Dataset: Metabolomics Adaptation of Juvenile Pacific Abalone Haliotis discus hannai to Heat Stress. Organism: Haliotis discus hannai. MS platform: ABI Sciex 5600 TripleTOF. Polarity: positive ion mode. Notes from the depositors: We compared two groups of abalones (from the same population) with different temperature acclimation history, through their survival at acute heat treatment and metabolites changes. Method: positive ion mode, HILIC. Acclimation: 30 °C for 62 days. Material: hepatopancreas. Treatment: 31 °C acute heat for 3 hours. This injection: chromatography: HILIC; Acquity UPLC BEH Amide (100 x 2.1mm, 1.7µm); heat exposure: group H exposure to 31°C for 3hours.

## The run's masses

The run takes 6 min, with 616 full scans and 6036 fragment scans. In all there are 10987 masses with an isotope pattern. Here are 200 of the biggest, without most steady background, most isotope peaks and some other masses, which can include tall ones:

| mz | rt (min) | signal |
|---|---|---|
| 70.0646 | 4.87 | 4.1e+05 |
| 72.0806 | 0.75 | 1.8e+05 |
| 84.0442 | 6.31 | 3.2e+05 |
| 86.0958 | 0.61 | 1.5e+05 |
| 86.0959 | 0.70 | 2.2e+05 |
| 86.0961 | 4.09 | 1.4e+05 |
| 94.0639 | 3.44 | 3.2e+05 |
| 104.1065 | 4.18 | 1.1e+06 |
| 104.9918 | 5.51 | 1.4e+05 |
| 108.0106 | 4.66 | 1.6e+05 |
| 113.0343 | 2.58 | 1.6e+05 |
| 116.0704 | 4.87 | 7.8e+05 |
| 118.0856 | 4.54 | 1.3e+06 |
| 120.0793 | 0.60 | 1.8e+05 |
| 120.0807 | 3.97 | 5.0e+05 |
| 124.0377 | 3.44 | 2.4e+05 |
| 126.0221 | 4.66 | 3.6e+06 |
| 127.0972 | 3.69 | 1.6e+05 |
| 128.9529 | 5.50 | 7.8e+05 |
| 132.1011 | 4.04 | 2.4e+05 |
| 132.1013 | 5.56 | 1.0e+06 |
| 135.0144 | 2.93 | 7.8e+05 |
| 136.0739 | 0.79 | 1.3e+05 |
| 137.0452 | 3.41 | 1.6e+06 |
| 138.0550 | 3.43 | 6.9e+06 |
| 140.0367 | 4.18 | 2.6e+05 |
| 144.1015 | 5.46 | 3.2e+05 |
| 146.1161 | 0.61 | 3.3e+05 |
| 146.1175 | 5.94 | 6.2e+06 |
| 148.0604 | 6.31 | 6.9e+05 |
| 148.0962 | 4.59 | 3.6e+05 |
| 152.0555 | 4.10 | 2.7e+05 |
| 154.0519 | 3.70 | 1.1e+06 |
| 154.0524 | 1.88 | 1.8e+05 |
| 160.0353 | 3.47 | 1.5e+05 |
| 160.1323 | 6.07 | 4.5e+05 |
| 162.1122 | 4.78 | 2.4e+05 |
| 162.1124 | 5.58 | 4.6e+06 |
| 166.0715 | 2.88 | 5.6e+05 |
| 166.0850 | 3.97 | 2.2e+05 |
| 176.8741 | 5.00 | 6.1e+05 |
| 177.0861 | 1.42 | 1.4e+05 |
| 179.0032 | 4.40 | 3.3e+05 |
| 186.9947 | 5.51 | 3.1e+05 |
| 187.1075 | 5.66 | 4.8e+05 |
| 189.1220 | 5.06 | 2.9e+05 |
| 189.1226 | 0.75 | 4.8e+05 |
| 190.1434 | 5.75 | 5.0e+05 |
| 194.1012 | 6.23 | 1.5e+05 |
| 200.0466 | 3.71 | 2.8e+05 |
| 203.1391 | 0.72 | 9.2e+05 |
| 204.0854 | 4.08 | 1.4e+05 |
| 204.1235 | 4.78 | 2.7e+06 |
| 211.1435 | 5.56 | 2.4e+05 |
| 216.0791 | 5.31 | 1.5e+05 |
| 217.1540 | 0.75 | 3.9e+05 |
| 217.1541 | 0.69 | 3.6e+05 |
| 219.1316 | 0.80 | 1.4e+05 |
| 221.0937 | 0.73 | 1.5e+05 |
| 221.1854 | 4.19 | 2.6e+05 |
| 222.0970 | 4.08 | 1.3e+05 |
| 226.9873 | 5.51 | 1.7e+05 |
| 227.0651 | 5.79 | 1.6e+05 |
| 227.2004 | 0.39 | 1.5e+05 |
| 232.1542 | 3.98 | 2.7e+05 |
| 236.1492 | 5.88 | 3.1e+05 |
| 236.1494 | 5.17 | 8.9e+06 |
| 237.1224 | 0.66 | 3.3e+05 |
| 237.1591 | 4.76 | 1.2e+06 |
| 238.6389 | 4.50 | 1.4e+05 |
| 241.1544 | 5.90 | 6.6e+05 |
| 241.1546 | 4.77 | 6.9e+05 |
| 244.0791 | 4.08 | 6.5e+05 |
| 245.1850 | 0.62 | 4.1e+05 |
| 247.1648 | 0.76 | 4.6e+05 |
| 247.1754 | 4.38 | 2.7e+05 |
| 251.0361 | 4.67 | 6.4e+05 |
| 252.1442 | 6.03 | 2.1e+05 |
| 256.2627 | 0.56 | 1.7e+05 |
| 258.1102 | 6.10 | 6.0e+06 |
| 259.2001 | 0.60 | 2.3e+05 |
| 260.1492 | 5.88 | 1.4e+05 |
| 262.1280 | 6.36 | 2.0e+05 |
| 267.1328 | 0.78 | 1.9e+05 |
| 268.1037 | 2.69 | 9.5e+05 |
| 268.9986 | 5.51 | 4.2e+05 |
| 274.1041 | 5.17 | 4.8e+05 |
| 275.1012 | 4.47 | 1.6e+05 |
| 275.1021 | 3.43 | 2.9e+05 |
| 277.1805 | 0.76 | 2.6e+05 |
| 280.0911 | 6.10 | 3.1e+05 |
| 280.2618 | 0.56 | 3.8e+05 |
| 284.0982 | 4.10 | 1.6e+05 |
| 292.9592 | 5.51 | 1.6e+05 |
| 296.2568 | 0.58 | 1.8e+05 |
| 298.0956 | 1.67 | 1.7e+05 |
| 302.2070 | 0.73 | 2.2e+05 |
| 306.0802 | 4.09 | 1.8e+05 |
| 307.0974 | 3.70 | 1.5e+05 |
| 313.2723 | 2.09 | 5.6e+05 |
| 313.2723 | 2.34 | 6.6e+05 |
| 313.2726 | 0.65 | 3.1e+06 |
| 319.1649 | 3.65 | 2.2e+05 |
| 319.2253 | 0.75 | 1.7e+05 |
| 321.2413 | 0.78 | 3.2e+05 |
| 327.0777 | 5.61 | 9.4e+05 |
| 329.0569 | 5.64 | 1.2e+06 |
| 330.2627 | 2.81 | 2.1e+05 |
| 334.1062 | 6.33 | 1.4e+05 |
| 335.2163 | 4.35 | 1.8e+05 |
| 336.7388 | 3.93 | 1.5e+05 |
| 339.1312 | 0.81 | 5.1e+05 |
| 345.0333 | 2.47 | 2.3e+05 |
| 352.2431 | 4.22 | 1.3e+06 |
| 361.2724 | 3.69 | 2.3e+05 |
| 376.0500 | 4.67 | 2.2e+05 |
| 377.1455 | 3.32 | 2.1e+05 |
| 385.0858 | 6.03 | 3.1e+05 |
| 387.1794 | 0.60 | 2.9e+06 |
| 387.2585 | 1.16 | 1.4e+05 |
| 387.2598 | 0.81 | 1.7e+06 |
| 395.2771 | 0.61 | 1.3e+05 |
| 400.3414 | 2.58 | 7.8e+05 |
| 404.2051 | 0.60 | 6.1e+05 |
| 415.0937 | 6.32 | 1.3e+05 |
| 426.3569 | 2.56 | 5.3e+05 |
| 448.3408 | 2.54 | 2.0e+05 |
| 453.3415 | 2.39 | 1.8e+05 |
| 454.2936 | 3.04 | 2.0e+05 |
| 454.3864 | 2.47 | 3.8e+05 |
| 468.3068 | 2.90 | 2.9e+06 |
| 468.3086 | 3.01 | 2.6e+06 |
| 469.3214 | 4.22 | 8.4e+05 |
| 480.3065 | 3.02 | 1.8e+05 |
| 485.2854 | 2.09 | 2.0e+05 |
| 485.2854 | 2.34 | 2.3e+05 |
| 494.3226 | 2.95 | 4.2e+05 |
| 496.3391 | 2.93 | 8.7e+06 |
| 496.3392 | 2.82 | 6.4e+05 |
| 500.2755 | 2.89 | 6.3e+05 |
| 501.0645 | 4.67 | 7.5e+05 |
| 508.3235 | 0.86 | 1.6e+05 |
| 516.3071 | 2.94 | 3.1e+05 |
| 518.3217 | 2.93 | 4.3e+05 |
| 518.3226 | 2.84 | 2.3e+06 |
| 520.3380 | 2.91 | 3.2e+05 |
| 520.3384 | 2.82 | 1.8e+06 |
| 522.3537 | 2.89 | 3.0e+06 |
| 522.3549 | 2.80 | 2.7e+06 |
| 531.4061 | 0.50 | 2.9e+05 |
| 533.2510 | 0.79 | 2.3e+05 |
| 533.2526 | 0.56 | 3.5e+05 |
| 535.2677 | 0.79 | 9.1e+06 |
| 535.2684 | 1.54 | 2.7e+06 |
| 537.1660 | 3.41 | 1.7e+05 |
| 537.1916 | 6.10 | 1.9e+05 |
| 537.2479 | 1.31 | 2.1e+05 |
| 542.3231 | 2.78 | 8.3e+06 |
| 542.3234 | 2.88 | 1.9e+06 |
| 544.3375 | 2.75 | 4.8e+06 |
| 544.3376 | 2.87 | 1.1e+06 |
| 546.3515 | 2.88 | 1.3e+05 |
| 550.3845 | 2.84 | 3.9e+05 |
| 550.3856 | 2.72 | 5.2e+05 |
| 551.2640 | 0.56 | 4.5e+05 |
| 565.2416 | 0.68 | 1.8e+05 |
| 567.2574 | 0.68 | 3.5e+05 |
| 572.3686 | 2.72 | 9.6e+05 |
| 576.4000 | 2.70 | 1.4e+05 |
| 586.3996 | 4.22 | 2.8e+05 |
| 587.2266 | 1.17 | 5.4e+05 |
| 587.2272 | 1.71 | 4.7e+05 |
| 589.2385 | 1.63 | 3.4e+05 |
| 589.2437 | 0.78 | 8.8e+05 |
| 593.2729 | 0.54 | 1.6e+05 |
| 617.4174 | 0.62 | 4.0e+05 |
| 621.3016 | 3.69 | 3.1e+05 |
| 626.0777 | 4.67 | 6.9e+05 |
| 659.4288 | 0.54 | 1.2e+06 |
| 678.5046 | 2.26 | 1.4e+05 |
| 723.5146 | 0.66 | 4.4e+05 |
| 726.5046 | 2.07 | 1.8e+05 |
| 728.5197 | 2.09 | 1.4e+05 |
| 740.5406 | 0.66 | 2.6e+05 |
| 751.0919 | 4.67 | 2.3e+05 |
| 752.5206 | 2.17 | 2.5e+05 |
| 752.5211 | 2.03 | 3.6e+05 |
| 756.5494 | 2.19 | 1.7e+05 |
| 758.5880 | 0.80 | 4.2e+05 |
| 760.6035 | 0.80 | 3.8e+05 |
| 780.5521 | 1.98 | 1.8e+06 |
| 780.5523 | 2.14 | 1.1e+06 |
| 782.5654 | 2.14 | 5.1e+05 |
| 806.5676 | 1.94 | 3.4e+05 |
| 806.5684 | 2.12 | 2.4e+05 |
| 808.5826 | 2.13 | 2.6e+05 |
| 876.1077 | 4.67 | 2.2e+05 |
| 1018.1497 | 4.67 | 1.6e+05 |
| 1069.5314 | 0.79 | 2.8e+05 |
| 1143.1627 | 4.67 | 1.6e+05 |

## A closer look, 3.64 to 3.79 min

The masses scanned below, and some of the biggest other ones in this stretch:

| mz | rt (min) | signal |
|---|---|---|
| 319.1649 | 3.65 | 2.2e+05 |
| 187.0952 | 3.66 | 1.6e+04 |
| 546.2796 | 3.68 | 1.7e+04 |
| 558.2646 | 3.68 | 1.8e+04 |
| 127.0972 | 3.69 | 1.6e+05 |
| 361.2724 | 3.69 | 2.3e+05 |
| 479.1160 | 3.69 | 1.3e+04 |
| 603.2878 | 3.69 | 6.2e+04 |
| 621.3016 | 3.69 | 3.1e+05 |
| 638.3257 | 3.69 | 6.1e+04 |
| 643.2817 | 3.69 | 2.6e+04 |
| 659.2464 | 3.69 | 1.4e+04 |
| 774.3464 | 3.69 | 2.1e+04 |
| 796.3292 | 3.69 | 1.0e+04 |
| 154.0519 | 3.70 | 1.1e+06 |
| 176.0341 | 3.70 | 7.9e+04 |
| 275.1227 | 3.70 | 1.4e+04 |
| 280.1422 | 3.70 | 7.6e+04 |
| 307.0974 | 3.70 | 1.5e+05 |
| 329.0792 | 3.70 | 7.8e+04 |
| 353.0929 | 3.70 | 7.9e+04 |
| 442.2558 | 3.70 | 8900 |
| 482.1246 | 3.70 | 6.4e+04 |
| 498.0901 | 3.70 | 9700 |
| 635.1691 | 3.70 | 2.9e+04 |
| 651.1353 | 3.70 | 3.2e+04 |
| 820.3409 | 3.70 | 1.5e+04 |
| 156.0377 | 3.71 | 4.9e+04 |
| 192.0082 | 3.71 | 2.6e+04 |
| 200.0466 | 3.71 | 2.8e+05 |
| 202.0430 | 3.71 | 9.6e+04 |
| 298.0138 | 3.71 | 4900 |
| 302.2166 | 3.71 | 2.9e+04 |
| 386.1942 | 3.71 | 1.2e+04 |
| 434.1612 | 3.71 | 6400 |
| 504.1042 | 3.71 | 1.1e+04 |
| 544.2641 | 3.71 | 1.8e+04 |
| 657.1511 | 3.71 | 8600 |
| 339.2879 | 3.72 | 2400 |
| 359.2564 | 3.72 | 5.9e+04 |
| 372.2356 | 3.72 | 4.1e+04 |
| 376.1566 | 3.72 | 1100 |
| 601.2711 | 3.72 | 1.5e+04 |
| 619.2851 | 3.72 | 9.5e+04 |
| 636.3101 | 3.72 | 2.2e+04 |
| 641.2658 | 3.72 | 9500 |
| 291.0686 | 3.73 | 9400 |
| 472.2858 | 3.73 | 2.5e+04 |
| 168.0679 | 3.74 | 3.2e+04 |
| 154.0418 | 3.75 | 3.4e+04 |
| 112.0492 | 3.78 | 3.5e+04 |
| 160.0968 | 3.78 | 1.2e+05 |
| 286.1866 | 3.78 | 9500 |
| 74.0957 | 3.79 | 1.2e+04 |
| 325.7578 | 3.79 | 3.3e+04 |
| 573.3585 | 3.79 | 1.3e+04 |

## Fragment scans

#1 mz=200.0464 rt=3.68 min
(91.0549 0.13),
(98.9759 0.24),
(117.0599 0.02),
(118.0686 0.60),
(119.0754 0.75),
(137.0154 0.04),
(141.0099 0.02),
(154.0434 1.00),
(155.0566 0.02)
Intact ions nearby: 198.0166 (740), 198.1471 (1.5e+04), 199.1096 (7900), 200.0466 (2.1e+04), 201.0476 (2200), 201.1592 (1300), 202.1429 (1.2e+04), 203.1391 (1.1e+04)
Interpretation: Fenclonine, C9H10ClNO2, [M+H]+, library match (level 2). SMILES NC(Cc1ccc(Cl)cc1)C(=O)O.
Assigned peaks: 154.0434 C8H9ClN+ loss of CH2O2; 141.0099 C7H6ClO+ loss of C2H5NO; 137.0154 C8H6Cl+ loss of CH5NO2; 91.0549 C7H7+ benzyl/tropylium

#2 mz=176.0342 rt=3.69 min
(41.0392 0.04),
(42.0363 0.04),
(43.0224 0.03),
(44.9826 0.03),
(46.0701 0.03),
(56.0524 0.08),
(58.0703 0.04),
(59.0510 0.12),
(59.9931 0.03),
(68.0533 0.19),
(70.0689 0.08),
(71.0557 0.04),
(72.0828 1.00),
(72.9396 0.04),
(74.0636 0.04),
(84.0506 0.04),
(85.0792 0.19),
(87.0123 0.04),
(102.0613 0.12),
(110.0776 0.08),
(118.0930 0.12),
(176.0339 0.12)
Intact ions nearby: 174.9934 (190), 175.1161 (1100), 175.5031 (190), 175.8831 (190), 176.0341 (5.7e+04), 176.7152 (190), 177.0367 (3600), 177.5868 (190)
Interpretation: Tentatively 2-(Dimethylamino)ethanesulfonic acid, CN(C)CCS(=O)(=O)O (C4H11NO3S, [M+Na]+). Likely class: Organic sulfonic acids and derivatives. This ion alone may not settle the call.
Assigned peaks: 72.0828 C4H10N+; 59.0510 C3H7O+

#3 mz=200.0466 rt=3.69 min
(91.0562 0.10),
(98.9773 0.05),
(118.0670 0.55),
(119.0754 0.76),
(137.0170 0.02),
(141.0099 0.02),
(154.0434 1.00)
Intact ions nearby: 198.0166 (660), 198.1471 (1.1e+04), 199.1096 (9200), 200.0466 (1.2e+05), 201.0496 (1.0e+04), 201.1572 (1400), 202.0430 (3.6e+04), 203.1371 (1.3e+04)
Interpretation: Putatively Fenclonine (C9H10ClNO2, [M+H]+): OC(=O)C(N)Cc1ccc(Cl)cc1.
Assigned peaks: 154.0434 C8H9ClN+ loss of CH2O2; 141.0099 C7H6ClO+ loss of C2H5NO; 137.0170 C8H6Cl+ loss of CH5NO2; 118.0670 C8H8N+ loss of CH3ClO2; 91.0562 C7H7+ benzyl/tropylium

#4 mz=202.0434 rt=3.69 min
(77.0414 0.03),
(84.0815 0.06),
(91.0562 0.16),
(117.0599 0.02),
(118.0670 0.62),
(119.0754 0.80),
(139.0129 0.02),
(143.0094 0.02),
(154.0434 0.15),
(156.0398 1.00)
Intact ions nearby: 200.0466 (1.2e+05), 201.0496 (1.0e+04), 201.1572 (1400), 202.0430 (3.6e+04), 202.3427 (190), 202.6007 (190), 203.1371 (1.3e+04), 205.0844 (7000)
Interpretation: The ion is C9H11ClNO2+. Likely class: Carboxylic acids and derivatives. What was isolated is the M+2 isotope of that ion.

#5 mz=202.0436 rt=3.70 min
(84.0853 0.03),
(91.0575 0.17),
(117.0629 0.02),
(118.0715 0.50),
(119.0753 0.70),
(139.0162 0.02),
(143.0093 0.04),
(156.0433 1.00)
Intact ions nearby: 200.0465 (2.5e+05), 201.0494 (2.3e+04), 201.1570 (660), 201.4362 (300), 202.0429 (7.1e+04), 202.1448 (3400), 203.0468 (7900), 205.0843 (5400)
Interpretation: The ion is C9H11ClNO2+. What was isolated is the M+2 isotope of that ion.

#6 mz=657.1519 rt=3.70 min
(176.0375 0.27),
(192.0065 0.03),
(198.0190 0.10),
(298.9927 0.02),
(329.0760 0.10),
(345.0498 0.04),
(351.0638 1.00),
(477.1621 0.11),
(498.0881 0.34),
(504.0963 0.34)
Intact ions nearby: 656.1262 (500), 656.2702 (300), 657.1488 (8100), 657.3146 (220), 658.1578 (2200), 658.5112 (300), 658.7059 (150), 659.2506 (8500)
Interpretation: Formula: undetermined. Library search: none.

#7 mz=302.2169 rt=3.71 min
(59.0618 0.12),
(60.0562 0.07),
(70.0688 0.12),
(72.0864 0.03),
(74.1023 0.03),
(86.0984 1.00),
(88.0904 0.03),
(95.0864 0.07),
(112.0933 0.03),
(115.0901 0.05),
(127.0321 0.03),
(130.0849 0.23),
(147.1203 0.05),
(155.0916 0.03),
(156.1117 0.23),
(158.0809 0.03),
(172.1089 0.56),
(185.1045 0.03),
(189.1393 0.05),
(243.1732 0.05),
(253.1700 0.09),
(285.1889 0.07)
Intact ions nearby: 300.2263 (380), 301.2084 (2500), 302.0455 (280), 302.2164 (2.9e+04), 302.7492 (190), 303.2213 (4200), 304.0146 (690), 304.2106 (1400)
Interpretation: Likely formula C13H27N5O3 ([M+H]+, ion C13H28N5O3+). Likely class: Carboxylic acids and derivatives.
Assigned peaks: 253.1700 C12H21N4O2+; 243.1732 C12H23N2O3+ loss of CH5N3; 189.1393 C12H17N2+; 172.1089 C7H14N3O2+; 95.0864 C7H11+; 86.0984 C5H12N+; 59.0618 C2H7N2+

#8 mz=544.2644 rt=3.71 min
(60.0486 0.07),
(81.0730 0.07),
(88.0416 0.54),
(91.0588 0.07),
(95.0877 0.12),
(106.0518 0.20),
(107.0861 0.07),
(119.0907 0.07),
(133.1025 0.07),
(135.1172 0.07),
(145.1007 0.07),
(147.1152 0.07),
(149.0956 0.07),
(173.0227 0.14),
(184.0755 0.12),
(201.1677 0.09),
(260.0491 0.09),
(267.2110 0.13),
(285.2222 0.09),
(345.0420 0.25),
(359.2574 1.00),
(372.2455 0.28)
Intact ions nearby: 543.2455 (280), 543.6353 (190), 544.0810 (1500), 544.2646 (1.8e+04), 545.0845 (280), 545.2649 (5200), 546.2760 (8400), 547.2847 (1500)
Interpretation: Probably LPS 20:5, C26H42NO9P, as [M+H]+.
Assigned peaks: 359.2574 C23H35O3+; 345.0420 C13H14O9P+; 285.2222 C20H29O+; 173.0227 C3H10O6P+; 135.1172 C10H15+; 133.1025 C10H13+; 107.0861 C8H11+; 106.0518 C3H8NO3+; 95.0877 C7H11+

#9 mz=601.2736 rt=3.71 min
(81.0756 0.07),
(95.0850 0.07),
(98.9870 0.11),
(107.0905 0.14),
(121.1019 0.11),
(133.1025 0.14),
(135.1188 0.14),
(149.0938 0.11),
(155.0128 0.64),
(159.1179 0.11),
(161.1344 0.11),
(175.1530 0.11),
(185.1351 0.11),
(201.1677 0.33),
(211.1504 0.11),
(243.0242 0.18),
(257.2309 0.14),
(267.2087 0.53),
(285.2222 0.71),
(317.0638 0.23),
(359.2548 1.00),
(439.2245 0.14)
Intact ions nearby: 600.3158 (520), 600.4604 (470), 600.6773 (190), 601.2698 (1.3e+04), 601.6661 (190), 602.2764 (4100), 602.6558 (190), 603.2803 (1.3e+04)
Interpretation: Ion formula probably C29H46O11P+.
Assigned peaks: 439.2245 C23H36O6P+; 285.2222 C20H29O+; 267.2087 C13H32O3P+; 257.2309 C19H29+; 211.1504 C16H19+; 185.1351 C14H17+; 161.1344 C12H17+; 159.1179 C12H15+; 135.1188 C10H15+; 133.1025 C10H13+; 121.1019 C9H13+; 95.0850 C7H11+

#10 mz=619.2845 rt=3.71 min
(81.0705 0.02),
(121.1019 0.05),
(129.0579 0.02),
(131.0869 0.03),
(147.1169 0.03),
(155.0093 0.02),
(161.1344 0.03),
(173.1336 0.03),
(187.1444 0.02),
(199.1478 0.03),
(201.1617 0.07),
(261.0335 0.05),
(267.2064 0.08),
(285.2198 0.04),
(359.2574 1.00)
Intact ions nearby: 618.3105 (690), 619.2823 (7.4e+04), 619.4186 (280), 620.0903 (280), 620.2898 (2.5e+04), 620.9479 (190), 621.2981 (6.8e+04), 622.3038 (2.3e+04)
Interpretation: Probably LPI 20:5, C29H47O12P, as [M+H]+.
Assigned peaks: 359.2574 C23H35O3+; 121.1019 C9H13+

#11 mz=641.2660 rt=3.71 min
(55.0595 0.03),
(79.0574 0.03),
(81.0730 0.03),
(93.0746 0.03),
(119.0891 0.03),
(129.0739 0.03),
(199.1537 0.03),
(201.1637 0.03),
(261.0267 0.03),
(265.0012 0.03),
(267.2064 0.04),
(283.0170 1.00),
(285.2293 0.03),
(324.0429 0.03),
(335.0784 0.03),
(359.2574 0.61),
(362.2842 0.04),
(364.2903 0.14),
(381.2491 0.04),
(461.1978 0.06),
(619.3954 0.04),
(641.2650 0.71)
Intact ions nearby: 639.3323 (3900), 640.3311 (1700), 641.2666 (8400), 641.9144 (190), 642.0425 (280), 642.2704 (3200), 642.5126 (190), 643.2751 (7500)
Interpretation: Appears at about the same time as scan 10, and together they fit one molecule, C29H47O12P, as [M+H]+ there and [M+Na]+ here. Without that clue: Ranked ion formulas (unconfirmed): C38H38N2NaO6+ 0.53. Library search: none.

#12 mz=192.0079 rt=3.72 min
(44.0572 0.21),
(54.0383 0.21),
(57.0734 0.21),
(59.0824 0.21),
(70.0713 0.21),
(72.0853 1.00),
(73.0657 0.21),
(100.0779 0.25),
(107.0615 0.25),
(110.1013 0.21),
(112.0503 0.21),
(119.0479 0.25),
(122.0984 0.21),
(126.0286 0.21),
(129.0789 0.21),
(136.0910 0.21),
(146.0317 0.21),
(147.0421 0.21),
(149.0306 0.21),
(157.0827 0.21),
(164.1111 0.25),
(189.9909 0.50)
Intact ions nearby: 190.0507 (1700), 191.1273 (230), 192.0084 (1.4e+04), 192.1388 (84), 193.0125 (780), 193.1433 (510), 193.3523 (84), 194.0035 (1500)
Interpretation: Elutes with scan 2, and the two masses fit one molecule, C4H11NO3S, as [M+Na]+ there and [M+K]+ here. The ion is then C4H11KNO3S+.

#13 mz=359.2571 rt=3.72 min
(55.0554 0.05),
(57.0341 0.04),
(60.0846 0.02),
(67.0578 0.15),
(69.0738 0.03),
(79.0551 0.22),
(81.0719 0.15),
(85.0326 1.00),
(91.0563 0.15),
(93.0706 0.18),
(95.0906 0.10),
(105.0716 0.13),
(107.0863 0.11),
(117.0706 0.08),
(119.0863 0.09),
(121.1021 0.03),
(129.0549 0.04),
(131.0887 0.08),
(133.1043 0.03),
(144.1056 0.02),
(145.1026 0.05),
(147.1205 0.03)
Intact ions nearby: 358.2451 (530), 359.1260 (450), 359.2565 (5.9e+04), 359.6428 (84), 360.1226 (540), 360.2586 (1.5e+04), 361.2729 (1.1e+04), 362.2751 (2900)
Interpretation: Elutes with scan 10, which has this ion among its fragments, so it may be a piece formed before the scan. Without that clue: The ion is C23H35O3+. Much of the strong signal is not assigned to this ion.

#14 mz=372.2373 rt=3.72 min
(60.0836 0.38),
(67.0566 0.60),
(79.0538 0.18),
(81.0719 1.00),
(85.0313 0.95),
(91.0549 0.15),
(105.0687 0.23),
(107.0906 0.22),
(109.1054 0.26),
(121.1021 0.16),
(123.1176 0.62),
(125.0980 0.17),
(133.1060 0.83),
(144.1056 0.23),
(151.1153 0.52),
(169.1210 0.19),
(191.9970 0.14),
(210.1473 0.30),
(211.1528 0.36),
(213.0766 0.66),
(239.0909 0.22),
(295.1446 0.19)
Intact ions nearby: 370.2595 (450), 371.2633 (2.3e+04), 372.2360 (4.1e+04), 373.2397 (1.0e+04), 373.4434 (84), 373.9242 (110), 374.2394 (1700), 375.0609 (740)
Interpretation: Fragments with one fitting formula: 91.0549 C7H7+, 81.0719 C6H9+. Commonly read as 91.0549 (benzyl or tropylium), though other structures fit. Formula: undetermined. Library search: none.

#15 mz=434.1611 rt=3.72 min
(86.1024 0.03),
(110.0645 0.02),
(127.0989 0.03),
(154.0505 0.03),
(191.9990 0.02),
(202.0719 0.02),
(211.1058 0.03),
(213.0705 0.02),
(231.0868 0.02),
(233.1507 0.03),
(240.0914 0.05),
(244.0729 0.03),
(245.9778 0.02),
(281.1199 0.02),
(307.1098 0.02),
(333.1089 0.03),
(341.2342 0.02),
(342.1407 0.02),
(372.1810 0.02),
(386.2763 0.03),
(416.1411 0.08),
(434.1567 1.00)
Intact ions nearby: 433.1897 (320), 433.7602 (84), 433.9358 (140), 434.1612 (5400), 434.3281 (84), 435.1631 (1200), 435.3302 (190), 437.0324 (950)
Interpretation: Neutral losses: C8H13NO5 to 231.0868. Formula: undetermined. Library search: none.

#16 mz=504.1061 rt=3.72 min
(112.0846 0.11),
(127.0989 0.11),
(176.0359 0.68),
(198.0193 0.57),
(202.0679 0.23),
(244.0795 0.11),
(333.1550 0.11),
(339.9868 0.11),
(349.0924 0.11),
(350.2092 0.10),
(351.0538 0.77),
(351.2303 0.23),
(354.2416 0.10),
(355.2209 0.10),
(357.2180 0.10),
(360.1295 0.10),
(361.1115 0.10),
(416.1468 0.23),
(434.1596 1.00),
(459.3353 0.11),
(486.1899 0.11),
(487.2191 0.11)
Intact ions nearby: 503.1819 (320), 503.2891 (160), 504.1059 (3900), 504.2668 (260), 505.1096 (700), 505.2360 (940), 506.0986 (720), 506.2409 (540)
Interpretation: Ranked ion formulas (unconfirmed): C24H24N3NaO4PS+ 0.08. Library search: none.

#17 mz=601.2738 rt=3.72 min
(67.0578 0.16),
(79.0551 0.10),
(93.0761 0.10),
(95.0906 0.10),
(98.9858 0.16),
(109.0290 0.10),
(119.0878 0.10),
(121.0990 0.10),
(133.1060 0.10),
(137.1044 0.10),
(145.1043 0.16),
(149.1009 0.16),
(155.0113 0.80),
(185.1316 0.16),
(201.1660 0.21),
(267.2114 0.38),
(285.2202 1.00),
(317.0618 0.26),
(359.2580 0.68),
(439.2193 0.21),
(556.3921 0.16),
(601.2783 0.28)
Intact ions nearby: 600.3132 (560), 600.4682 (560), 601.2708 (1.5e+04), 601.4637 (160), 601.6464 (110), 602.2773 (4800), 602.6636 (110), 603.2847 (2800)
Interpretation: The ion is C29H46O11P+. This ion alone may not settle the call.

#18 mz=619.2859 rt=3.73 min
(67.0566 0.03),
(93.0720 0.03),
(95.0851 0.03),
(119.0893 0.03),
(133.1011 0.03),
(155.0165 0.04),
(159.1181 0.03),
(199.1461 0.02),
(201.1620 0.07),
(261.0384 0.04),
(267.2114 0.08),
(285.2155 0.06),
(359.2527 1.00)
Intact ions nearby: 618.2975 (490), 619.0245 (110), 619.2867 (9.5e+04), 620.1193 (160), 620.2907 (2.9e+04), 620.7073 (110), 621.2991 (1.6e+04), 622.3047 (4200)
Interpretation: Probably LPI 20:5, C29H47O12P, as [M+H]+.
Assigned peaks: 261.0384 C6H14O9P+

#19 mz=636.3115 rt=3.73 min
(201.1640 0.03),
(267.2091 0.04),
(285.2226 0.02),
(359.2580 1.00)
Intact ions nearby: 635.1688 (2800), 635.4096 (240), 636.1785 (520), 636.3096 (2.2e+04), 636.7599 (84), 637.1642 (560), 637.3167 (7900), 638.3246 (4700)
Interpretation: Appears at about the same time as scan 10, and together they fit one molecule, C29H47O12P, as [M+H]+ there and [M+NH4]+ here. Probably LPI 20:5, C29H47O12P, as [M+NH4]+.
Assigned peaks: 359.2580 C23H35O3+; 267.2091 C13H32O3P+

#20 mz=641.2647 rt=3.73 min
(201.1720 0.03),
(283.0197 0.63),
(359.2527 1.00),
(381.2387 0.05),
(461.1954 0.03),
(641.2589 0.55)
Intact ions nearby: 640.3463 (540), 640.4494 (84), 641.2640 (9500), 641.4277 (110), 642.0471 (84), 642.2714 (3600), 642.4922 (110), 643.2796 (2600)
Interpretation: Appears at about the same time as scan 10, and together they fit one molecule, C29H47O12P, as [M+H]+ there and [M+Na]+ here. Going by this scan only: Ranked ion formulas (unconfirmed): C38H38N2NaO6+ 0.37. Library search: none.

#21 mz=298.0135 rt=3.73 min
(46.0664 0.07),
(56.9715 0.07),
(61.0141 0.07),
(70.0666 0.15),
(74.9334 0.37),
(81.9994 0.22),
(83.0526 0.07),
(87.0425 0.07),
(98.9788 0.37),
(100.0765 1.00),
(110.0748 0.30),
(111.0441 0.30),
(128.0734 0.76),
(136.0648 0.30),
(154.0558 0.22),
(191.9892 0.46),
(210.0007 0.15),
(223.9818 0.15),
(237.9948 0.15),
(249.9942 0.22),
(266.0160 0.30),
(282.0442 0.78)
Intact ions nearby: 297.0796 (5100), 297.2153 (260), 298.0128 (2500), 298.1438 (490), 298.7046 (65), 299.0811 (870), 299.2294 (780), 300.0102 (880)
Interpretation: Neutral losses: C2H4O2 to 237.9948. Fragments with one fitting formula: 70.0666 C4H8N+, 46.0664 C2H8N+. Formula: undetermined. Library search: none.

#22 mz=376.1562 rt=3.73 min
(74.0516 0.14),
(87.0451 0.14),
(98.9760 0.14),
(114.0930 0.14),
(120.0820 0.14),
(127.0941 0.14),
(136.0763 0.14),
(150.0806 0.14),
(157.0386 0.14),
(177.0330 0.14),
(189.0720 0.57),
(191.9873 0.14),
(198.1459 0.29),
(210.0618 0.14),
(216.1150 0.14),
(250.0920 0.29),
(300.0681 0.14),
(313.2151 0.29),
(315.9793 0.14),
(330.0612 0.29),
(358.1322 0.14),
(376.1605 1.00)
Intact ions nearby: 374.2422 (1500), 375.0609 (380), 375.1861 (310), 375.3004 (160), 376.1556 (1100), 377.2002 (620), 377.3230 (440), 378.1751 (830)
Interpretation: Fragments with one fitting formula: 120.0820 C8H10N+, 87.0451 C4H7O2+. Commonly read as 120.0820 (phenylalanine immonium), though other structures fit. Formula: undetermined. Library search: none.

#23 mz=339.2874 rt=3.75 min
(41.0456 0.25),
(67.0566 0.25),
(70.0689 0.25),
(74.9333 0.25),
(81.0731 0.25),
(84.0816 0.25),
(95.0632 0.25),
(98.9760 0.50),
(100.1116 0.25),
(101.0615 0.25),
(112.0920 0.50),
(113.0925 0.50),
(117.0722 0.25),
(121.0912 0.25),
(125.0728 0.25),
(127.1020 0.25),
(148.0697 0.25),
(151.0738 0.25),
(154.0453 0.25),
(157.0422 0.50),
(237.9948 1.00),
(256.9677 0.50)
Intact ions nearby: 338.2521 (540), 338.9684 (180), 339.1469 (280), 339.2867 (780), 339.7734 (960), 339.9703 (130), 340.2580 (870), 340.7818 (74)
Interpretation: Fragments with one fitting formula: 100.1116 C6H14N+, 84.0816 C5H10N+. Commonly read as 84.0816 (lysine or pipecolate immonium), though other structures fit. Formula: undetermined. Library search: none. The spectrum may be mixed.

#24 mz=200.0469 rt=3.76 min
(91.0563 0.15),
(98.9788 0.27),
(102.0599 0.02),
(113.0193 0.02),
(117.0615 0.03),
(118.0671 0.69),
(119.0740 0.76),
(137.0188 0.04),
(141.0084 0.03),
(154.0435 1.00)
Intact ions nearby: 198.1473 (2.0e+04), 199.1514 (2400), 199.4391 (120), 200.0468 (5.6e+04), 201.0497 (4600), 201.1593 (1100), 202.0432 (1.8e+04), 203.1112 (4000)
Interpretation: C9H10ClNO2, seen as [M+H]+. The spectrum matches Fenclonine, NC(Cc1ccc(Cl)cc1)C(=O)O (MSI level 2). Compound class: Organic acids and derivatives > Carboxylic acids and derivatives.
Assigned peaks: 154.0435 C8H9ClN+ loss of CH2O2; 118.0671 C8H8N+ loss of CH3ClO2; 91.0563 C7H7+ benzyl/tropylium

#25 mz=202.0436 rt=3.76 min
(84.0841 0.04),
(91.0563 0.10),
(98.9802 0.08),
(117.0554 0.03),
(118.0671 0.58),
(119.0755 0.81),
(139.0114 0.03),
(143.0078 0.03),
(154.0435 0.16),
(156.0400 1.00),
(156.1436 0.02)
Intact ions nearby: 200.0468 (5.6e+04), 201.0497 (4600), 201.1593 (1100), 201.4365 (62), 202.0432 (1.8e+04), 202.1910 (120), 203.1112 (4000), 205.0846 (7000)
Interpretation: The ion is C9H11ClNO2+. What was isolated is the M+2 isotope of that ion.

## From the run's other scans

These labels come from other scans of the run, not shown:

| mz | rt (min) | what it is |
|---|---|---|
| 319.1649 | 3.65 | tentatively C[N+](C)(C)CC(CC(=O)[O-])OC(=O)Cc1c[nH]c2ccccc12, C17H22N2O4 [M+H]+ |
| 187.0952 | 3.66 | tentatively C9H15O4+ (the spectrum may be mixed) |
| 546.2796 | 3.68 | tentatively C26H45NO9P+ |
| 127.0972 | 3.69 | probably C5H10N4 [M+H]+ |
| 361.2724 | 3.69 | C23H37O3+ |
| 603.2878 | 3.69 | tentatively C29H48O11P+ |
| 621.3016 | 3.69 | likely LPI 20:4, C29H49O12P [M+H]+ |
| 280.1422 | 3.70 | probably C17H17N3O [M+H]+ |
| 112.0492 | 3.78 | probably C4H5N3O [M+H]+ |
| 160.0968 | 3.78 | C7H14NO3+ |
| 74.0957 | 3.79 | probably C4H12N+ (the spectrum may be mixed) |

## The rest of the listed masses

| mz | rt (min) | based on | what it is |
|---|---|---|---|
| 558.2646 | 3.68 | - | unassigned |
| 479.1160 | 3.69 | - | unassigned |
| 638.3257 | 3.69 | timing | probably [M+NH4]+ of the molecule that gives 621.3016 (likely LPI 20:4) |
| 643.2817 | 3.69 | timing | probably [M+Na]+ of the molecule that gives 621.3016 (likely LPI 20:4) |
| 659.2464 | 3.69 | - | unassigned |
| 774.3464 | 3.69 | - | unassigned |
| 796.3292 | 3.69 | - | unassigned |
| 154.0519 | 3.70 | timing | probably [M+H]+ of the molecule that gives 176.0341 (tentatively 2-(Dimethylamino)ethanesulfonic acid), usually a lab contaminant |
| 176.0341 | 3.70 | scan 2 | tentatively 2-(Dimethylamino)ethanesulfonic acid, C4H11NO3S [M+Na]+, usually a lab contaminant |
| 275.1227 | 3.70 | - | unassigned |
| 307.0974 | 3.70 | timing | probably [2M+H]+ of the molecule that gives 176.0341 (tentatively 2-(Dimethylamino)ethanesulfonic acid), usually a lab contaminant |
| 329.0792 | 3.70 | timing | probably [2M+Na]+ of the molecule that gives 176.0341 (tentatively 2-(Dimethylamino)ethanesulfonic acid), usually a lab contaminant |
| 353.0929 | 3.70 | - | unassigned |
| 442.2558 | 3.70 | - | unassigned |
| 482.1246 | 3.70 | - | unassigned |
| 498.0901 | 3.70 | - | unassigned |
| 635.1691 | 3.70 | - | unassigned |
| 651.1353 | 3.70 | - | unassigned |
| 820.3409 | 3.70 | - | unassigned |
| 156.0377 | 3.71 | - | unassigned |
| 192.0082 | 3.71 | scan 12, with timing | probably [M+K]+ of the molecule that gives 176.0341 (tentatively 2-(Dimethylamino)ethanesulfonic acid), usually a lab contaminant |
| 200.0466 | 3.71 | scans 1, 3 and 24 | putatively Fenclonine, C9H10ClNO2 [M+H]+, often an added standard |
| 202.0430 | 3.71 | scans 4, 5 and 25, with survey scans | probably an isotope peak of 200.0466 |
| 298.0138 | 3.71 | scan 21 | unassigned |
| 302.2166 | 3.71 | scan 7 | probably C13H27N5O3 [M+H]+ |
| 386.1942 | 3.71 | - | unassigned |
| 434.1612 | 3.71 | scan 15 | unassigned |
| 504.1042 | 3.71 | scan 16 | unassigned |
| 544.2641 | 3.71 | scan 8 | likely LPS 20:5, C26H42NO9P [M+H]+ |
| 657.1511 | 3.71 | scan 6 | unassigned |
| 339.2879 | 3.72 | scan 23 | unassigned |
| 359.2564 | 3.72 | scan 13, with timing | C23H35O3+, probably an in-source fragment of the molecule that gives 619.2851 (likely LPI 20:5) |
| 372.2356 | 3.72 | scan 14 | unassigned |
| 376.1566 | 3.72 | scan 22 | unassigned |
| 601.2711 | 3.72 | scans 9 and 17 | tentatively C29H46O11P+ |
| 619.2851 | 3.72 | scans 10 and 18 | likely LPI 20:5, C29H47O12P [M+H]+ |
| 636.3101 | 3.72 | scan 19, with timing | probably [M+NH4]+ of the molecule that gives 619.2851 (likely LPI 20:5) |
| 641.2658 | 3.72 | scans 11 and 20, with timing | probably [M+Na]+ of the molecule that gives 619.2851 (likely LPI 20:5) |
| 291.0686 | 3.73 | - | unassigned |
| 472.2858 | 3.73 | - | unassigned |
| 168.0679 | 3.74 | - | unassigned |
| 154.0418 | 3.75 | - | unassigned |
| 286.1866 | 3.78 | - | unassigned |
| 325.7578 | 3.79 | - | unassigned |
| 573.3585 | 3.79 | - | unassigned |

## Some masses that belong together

- At 3.69 min, 3 masses probably come from one molecule, likely LPI 20:4 (C29H49O12P): 621.3016 [M+H]+, 643.2817 [M+Na]+ and 638.3257 [M+NH4]+.
- At 3.70 min, 5 masses probably come from one molecule, tentatively 2-(Dimethylamino)ethanesulfonic acid (C4H11NO3S), usually a lab contaminant: 176.0341 [M+Na]+, 154.0519 [M+H]+, 192.0082 [M+K]+, 307.0974 [2M+H]+ and 329.0792 [2M+Na]+.
- At 3.72 min, 4 masses probably come from one molecule, likely LPI 20:5 (C29H47O12P): 619.2851 [M+H]+, 641.2658 [M+Na]+, 636.3101 [M+NH4]+ and 359.2564 fragment.